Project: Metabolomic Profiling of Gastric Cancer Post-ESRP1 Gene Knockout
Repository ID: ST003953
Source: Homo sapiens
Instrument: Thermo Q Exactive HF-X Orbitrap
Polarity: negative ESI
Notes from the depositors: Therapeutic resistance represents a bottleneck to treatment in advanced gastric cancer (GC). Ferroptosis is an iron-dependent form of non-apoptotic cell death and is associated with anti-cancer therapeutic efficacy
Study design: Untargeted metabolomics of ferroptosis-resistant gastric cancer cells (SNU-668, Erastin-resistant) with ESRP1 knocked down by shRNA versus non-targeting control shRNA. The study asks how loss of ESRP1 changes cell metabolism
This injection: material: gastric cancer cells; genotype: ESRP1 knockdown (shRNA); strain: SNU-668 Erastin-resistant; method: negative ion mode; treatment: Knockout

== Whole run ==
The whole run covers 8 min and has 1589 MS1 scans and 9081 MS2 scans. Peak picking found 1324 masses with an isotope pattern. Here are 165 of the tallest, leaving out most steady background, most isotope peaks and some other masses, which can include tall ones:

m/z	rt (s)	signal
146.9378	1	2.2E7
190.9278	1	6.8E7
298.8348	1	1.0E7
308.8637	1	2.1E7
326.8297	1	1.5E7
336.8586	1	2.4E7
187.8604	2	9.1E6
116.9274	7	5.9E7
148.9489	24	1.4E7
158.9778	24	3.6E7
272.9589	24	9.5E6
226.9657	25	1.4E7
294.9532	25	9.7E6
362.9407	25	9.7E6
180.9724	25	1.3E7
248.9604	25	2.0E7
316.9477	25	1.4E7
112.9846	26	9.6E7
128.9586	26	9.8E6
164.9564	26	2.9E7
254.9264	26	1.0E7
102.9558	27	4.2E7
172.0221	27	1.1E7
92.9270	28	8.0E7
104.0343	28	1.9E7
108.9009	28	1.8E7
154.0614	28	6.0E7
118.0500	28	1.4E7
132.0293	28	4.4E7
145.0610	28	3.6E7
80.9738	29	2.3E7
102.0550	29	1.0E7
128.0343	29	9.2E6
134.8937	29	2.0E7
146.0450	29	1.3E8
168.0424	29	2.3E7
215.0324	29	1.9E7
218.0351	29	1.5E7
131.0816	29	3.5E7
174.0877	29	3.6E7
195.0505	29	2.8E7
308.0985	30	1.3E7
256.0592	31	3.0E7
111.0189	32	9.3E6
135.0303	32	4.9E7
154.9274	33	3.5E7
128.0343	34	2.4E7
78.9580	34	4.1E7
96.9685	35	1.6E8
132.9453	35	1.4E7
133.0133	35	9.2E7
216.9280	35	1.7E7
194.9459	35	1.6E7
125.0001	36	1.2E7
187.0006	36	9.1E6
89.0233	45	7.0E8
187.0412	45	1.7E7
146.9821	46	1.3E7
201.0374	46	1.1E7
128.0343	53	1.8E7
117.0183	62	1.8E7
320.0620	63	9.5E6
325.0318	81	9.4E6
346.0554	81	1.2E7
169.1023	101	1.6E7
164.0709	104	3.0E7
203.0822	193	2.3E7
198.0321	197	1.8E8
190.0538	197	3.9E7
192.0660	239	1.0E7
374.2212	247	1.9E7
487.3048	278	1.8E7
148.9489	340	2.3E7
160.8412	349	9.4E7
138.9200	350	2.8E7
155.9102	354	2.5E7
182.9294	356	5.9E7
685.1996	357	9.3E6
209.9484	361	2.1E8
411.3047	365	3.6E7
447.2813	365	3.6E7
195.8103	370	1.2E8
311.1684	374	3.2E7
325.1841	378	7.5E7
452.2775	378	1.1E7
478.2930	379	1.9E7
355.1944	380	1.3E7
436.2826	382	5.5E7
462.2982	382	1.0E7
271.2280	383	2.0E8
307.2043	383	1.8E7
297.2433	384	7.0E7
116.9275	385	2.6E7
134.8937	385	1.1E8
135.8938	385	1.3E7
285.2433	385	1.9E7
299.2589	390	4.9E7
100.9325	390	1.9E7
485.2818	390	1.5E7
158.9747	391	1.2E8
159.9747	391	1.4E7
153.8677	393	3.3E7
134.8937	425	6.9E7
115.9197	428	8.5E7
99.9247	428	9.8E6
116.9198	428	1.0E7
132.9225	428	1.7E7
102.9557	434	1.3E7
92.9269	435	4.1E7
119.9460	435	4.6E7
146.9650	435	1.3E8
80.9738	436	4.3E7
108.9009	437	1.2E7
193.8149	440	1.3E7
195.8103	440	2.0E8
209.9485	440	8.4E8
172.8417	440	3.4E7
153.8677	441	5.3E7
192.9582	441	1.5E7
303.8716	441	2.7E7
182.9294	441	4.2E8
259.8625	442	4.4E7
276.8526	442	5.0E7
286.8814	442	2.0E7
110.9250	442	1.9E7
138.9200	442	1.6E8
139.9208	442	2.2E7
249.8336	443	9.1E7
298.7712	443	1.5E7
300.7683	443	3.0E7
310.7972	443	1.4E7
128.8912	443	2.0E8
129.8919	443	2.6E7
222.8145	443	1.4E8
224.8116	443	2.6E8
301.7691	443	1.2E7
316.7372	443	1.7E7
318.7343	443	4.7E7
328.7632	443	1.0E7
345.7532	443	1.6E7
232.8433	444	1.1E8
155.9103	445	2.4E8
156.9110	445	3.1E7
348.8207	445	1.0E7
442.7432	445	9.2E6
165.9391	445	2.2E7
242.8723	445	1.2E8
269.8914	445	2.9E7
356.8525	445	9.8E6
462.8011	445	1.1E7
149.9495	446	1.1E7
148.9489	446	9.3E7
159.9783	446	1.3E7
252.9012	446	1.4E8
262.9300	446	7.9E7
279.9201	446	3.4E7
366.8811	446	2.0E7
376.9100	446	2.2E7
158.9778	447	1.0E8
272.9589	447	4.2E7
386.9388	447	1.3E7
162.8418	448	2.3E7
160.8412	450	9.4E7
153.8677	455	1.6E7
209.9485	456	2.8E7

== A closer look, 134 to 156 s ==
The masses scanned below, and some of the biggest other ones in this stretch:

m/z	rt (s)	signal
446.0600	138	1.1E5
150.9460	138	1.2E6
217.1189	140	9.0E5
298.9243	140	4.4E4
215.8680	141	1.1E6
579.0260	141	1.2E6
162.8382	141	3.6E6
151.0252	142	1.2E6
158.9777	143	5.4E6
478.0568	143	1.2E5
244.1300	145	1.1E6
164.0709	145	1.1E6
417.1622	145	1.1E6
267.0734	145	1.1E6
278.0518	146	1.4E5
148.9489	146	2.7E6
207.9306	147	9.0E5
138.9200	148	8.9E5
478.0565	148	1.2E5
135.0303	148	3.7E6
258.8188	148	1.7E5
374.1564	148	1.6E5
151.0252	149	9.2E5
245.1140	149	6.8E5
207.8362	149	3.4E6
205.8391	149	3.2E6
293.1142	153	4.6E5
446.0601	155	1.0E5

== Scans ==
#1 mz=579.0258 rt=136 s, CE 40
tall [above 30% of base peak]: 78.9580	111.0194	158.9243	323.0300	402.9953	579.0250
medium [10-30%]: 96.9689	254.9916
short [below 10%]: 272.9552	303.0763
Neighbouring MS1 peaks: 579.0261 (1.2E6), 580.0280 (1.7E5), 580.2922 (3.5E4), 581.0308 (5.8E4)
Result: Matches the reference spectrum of Uridine 5'-diphosphoglucuronic acid. Formula C15H22N2O18P2, ion [M-H]-, structure O=C(O)C1OC(OP(=O)(O)OP(=O)(O)OCC2OC(n3ccc(O)nc3=O)C(O)C2O)C(O)C(O)C1O. A positional isomer or stereoisomer could give the same spectrum.

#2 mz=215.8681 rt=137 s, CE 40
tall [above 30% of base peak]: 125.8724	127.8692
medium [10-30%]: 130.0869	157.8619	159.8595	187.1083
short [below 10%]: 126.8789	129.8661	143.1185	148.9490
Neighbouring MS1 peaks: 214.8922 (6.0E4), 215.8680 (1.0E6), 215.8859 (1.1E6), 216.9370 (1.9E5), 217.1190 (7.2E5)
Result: Likely inorganic or metal-containing ion. (p = 0.80) The spectrum may be mixed.

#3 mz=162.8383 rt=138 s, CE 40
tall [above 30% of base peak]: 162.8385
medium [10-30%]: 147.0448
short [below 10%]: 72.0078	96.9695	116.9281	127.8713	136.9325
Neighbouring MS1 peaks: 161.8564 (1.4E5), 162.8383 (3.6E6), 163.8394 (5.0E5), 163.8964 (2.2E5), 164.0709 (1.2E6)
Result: Likely inorganic or metal-containing ion. A better scan would help confirm this. (p = 0.78)

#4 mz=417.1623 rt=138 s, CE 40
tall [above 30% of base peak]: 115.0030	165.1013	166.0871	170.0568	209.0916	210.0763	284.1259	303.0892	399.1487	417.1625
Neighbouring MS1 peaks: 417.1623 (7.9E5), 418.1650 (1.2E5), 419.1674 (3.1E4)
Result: Formula C22H24F2N2O4 ([M-H]-), rings plus double bonds: 11. No structure assigned.

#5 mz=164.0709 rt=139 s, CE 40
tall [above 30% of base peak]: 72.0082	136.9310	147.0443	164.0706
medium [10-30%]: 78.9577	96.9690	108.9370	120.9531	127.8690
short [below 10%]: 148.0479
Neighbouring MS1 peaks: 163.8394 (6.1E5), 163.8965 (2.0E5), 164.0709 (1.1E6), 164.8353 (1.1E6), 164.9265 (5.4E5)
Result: Best structure, with high confidence: Phenylalanine, NC(Cc1ccccc1)C(=O)O (C9H11NO2, [M-H]-). The spectrum may be mixed.

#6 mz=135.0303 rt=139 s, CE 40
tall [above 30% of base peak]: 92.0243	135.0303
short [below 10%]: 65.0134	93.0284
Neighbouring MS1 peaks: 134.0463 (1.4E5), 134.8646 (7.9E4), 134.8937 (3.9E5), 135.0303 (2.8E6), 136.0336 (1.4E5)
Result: Composition C4H7O5-; not identified further. May be an in-source fragment.

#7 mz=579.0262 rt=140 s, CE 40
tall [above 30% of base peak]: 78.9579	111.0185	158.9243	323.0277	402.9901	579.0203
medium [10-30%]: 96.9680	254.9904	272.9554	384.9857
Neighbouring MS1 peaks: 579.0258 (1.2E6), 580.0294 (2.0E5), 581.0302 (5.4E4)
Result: Likely Uridine 5'-diphosphoglucuronic acid, O=C(O)C1OC(OP(=O)(O)OP(=O)(O)OCC2OC(n3ccc(=O)[nH]c3=O)C(O)C2O)C(O)C(O)C1O or a close isomer (C15H22N2O18P2, [M-H]-). (p = 0.90) Class: Pyrimidine nucleotides.

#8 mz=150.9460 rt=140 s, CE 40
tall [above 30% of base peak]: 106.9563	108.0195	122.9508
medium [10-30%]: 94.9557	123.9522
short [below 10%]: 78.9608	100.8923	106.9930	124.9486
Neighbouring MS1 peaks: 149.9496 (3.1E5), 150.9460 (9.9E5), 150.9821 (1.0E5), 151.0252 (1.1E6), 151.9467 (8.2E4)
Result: Likely inorganic or metal-containing ion. (p = 0.80) The spectrum may be mixed.

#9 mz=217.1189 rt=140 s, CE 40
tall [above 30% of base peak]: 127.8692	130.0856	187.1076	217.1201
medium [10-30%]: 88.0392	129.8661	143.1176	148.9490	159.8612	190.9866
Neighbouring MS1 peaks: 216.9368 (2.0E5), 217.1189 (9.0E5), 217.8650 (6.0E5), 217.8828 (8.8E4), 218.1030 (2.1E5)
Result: Best ion formula, uncertain: C9H17N2O4-. The spectrum may be mixed.

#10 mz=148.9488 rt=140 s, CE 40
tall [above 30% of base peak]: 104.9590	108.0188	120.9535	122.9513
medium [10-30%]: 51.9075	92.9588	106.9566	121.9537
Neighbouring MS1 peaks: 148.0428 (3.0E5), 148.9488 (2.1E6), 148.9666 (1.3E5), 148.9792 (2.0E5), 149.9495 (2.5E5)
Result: Likely inorganic or metal-containing ion. (p = 0.80)

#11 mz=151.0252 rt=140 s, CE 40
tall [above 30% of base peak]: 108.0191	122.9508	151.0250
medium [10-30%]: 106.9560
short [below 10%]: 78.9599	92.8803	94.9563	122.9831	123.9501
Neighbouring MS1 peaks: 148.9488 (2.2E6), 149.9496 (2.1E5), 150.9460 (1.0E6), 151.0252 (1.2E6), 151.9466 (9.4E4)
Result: Likely inorganic or metal-containing ion. (p = 0.80) The spectrum may be mixed.

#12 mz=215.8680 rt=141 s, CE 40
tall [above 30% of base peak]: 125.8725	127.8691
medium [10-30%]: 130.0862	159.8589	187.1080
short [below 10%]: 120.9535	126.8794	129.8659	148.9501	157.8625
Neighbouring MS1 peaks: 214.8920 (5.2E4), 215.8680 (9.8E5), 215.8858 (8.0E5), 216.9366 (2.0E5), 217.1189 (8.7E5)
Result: Likely inorganic or metal-containing ion. (p = 0.80)

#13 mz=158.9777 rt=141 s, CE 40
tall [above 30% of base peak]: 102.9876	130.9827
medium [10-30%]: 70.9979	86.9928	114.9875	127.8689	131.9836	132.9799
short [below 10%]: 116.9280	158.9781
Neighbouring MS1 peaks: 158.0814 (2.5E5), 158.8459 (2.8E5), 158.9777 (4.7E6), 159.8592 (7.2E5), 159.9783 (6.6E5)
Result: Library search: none. No formula scored well. Precursor loses CO to 130.9827, CO2 to 114.9875.

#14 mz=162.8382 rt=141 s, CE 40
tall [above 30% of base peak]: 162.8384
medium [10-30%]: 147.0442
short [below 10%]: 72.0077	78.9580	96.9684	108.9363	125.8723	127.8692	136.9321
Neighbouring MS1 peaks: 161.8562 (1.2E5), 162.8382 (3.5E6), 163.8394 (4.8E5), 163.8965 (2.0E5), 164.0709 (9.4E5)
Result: Likely inorganic or metal-containing ion. A better scan would help confirm this. (p = 0.78)

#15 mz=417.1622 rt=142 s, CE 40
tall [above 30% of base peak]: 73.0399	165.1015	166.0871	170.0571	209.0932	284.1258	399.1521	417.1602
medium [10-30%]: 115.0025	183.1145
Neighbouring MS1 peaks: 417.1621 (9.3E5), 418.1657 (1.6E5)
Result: C16H25N4O9-; most likely C16H26N4O9 as [M-H]-. No structure assigned. (p = 0.99) Class: Polypeptides.

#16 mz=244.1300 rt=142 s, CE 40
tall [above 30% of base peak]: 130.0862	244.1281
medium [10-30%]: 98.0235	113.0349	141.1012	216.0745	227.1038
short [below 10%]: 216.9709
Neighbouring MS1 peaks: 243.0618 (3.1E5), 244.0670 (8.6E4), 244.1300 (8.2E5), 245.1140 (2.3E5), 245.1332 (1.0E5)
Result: Composition C10H18N3O4-; not identified further. (p = 1.00) Class: Carboxylic acids and derivatives.

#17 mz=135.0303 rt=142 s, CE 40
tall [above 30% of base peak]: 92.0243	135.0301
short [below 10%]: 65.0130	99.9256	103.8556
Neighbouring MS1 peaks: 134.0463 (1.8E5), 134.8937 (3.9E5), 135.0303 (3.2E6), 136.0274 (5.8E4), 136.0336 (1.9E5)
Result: Composition C5H3N4O-; not identified further. (p = 0.92)

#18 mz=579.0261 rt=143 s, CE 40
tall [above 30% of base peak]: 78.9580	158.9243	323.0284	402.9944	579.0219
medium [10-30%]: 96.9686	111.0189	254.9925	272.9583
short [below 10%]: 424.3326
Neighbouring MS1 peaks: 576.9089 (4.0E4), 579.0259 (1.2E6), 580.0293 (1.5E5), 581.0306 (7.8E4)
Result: [M-H]- of Uridine 5'-diphosphoglucuronic acid (C15H22N2O18P2); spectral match. O=C(O)C1OC(OP(=O)(O)OP(=O)(O)OCC2OC(n3ccc(O)nc3=O)C(O)C2O)C(O)C(O)C1O No standard was run, so an isomer is possible. Compound class: Nucleosides, nucleotides, and analogues > Pyrimidine nucleotides.

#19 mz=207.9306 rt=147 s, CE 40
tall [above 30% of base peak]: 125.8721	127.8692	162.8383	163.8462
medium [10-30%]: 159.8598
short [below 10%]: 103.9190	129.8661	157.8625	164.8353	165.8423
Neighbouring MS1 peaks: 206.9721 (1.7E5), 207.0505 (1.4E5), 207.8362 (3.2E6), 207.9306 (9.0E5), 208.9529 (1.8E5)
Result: Likely inorganic or metal-containing ion. (p = 0.80) The spectrum may be mixed.

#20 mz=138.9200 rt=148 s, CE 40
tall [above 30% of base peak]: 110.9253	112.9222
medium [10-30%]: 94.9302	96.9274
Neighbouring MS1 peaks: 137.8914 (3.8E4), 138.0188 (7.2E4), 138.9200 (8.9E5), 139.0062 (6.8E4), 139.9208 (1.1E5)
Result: Likely inorganic or metal-containing ion. (p = 0.80)

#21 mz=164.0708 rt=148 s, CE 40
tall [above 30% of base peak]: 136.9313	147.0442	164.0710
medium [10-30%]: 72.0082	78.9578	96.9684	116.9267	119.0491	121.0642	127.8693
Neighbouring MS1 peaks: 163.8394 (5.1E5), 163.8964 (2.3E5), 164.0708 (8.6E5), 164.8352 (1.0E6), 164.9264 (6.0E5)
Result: Best structure, with high confidence: Phenylalanine, NC(Cc1ccccc1)C(=O)O (C9H11NO2, [M-H]-). The spectrum may be mixed.

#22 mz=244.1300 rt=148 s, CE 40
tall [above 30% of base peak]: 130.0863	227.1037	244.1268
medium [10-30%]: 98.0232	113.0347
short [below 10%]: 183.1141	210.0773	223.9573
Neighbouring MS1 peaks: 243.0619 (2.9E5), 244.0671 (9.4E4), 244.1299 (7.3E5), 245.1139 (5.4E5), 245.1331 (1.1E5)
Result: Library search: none. No formula scored well.

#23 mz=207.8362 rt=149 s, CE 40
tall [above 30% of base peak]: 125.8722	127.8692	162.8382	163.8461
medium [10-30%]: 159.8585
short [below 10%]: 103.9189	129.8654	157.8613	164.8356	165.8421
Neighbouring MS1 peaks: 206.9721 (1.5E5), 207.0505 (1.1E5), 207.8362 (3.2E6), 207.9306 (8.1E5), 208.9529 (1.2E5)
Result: Likely inorganic or metal-containing ion. (p = 0.80)

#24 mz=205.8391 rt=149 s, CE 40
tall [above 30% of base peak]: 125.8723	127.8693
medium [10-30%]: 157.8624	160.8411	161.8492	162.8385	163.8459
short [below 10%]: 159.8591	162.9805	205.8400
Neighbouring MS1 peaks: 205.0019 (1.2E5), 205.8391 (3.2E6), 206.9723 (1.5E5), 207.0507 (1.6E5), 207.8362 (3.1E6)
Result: Likely inorganic or metal-containing ion. (p = 0.80)

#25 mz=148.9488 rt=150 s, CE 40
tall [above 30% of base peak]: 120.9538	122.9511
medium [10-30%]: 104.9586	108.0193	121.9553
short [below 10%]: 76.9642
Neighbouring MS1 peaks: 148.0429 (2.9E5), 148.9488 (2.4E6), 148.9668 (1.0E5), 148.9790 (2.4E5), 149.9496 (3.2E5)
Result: Likely inorganic or metal-containing ion. (p = 0.80)

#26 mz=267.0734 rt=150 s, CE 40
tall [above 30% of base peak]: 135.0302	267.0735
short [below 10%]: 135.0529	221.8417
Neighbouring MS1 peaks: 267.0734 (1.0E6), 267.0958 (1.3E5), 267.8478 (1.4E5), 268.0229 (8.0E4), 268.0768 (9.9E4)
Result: C10H11N4O5-; most likely C10H12N4O5 as [M-H]-. No structure assigned. (p = 0.82).
Possible structures for C10H12N4O5 [M-H]- (probability): Inosine, O=c1nc[nH]c2c1ncn2C1OC(CO)C(O)C1O, p=0.38 | Allopurinol riboside, OCC1OC(n2ncc3c(O)ncnc32)C(O)C1O, p=0.14 | O=c1c2[nH]cnc2ncn1C1OC(CO)C(O)C1O, p=0.04 | none of these, p=0.44

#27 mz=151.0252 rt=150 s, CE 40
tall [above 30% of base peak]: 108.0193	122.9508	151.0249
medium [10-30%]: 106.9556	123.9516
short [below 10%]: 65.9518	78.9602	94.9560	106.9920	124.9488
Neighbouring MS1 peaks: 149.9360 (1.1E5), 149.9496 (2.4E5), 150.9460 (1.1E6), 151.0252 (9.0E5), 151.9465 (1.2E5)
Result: Likely inorganic or metal-containing ion. (p = 0.80) The spectrum may be mixed.

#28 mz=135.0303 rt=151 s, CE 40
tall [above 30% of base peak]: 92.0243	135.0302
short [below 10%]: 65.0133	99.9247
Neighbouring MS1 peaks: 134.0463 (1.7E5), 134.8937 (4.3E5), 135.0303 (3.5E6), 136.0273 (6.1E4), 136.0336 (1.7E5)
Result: Composition C4H7O5-; not identified further. May be an in-source fragment.

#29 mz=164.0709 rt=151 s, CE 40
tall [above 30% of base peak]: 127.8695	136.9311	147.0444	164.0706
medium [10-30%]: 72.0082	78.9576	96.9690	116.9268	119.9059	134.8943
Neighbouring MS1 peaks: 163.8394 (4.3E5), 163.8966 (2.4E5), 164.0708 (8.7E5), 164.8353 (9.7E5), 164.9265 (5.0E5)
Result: Composition C9H10NO2-; not identified further. A better scan would help confirm this. The spectrum may be mixed.

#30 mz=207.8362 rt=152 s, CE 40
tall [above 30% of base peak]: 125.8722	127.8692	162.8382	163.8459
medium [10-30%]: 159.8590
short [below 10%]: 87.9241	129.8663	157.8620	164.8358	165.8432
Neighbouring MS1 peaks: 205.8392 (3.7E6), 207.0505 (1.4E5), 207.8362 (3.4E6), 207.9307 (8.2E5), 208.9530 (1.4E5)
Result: Likely inorganic or metal-containing ion. (p = 0.80)

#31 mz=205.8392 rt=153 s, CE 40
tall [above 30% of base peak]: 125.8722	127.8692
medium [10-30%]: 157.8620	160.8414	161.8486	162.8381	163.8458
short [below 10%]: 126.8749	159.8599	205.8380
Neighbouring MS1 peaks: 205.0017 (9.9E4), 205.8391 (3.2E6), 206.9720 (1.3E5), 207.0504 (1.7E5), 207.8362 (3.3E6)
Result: Likely inorganic or metal-containing ion. (p = 0.80)

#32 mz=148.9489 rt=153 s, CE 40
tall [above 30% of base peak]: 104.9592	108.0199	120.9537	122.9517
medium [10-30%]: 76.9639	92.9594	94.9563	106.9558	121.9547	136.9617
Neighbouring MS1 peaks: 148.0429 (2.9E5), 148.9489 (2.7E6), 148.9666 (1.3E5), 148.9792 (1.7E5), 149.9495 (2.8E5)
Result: Likely inorganic or metal-containing ion. (p = 0.80)

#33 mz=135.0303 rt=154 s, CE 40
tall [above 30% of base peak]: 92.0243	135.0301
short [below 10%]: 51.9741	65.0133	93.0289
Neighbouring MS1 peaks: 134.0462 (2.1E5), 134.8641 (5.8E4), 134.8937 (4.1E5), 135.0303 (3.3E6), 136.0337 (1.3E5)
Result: Composition C5H3N4O-; not identified further. (p = 1.00)

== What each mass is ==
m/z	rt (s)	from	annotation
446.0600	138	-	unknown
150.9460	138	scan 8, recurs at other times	probably an inorganic or metal-containing ion (perhaps background, or a peak's tail)
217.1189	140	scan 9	tentatively C9H17N2O4- (the spectrum may be mixed)
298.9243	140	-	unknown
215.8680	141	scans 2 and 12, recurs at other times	probably an inorganic or metal-containing ion (perhaps background, or a peak's tail)
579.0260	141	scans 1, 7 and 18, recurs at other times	putatively Uridine 5'-diphosphoglucuronic acid or an isomer, C15H22N2O18P2 [M-H]- (perhaps background, or a peak's tail)
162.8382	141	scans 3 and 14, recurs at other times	probably an inorganic or metal-containing ion (perhaps background, or a peak's tail)
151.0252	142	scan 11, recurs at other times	probably an inorganic or metal-containing ion (perhaps background, or a peak's tail)
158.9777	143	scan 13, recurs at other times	unknown (perhaps background, or a peak's tail)
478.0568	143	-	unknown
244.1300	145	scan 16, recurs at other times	C10H18N3O4- (perhaps background, or a peak's tail)
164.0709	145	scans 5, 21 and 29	likely Phenylalanine, C9H11NO2 [M-H]- (the spectrum may be mixed)
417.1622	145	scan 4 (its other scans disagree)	probably C22H24F2N2O4 [M-H]-
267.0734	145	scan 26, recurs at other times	probably C10H12N4O5 [M-H]- (perhaps background, or a peak's tail)
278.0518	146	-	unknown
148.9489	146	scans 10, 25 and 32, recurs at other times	probably an inorganic or metal-containing ion (perhaps background, or a peak's tail)
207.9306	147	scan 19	probably an inorganic or metal-containing ion
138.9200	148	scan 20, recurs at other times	probably an inorganic or metal-containing ion (perhaps background, or a peak's tail)
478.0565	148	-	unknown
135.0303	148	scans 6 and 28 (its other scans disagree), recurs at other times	probably C4H7O5- (perhaps background, or a peak's tail)
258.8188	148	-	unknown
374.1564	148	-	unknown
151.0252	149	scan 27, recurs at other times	probably an inorganic or metal-containing ion (perhaps background, or a peak's tail)
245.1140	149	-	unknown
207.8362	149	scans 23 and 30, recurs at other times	probably an inorganic or metal-containing ion (perhaps background, or a peak's tail)
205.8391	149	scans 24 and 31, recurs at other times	probably an inorganic or metal-containing ion (perhaps background, or a peak's tail)
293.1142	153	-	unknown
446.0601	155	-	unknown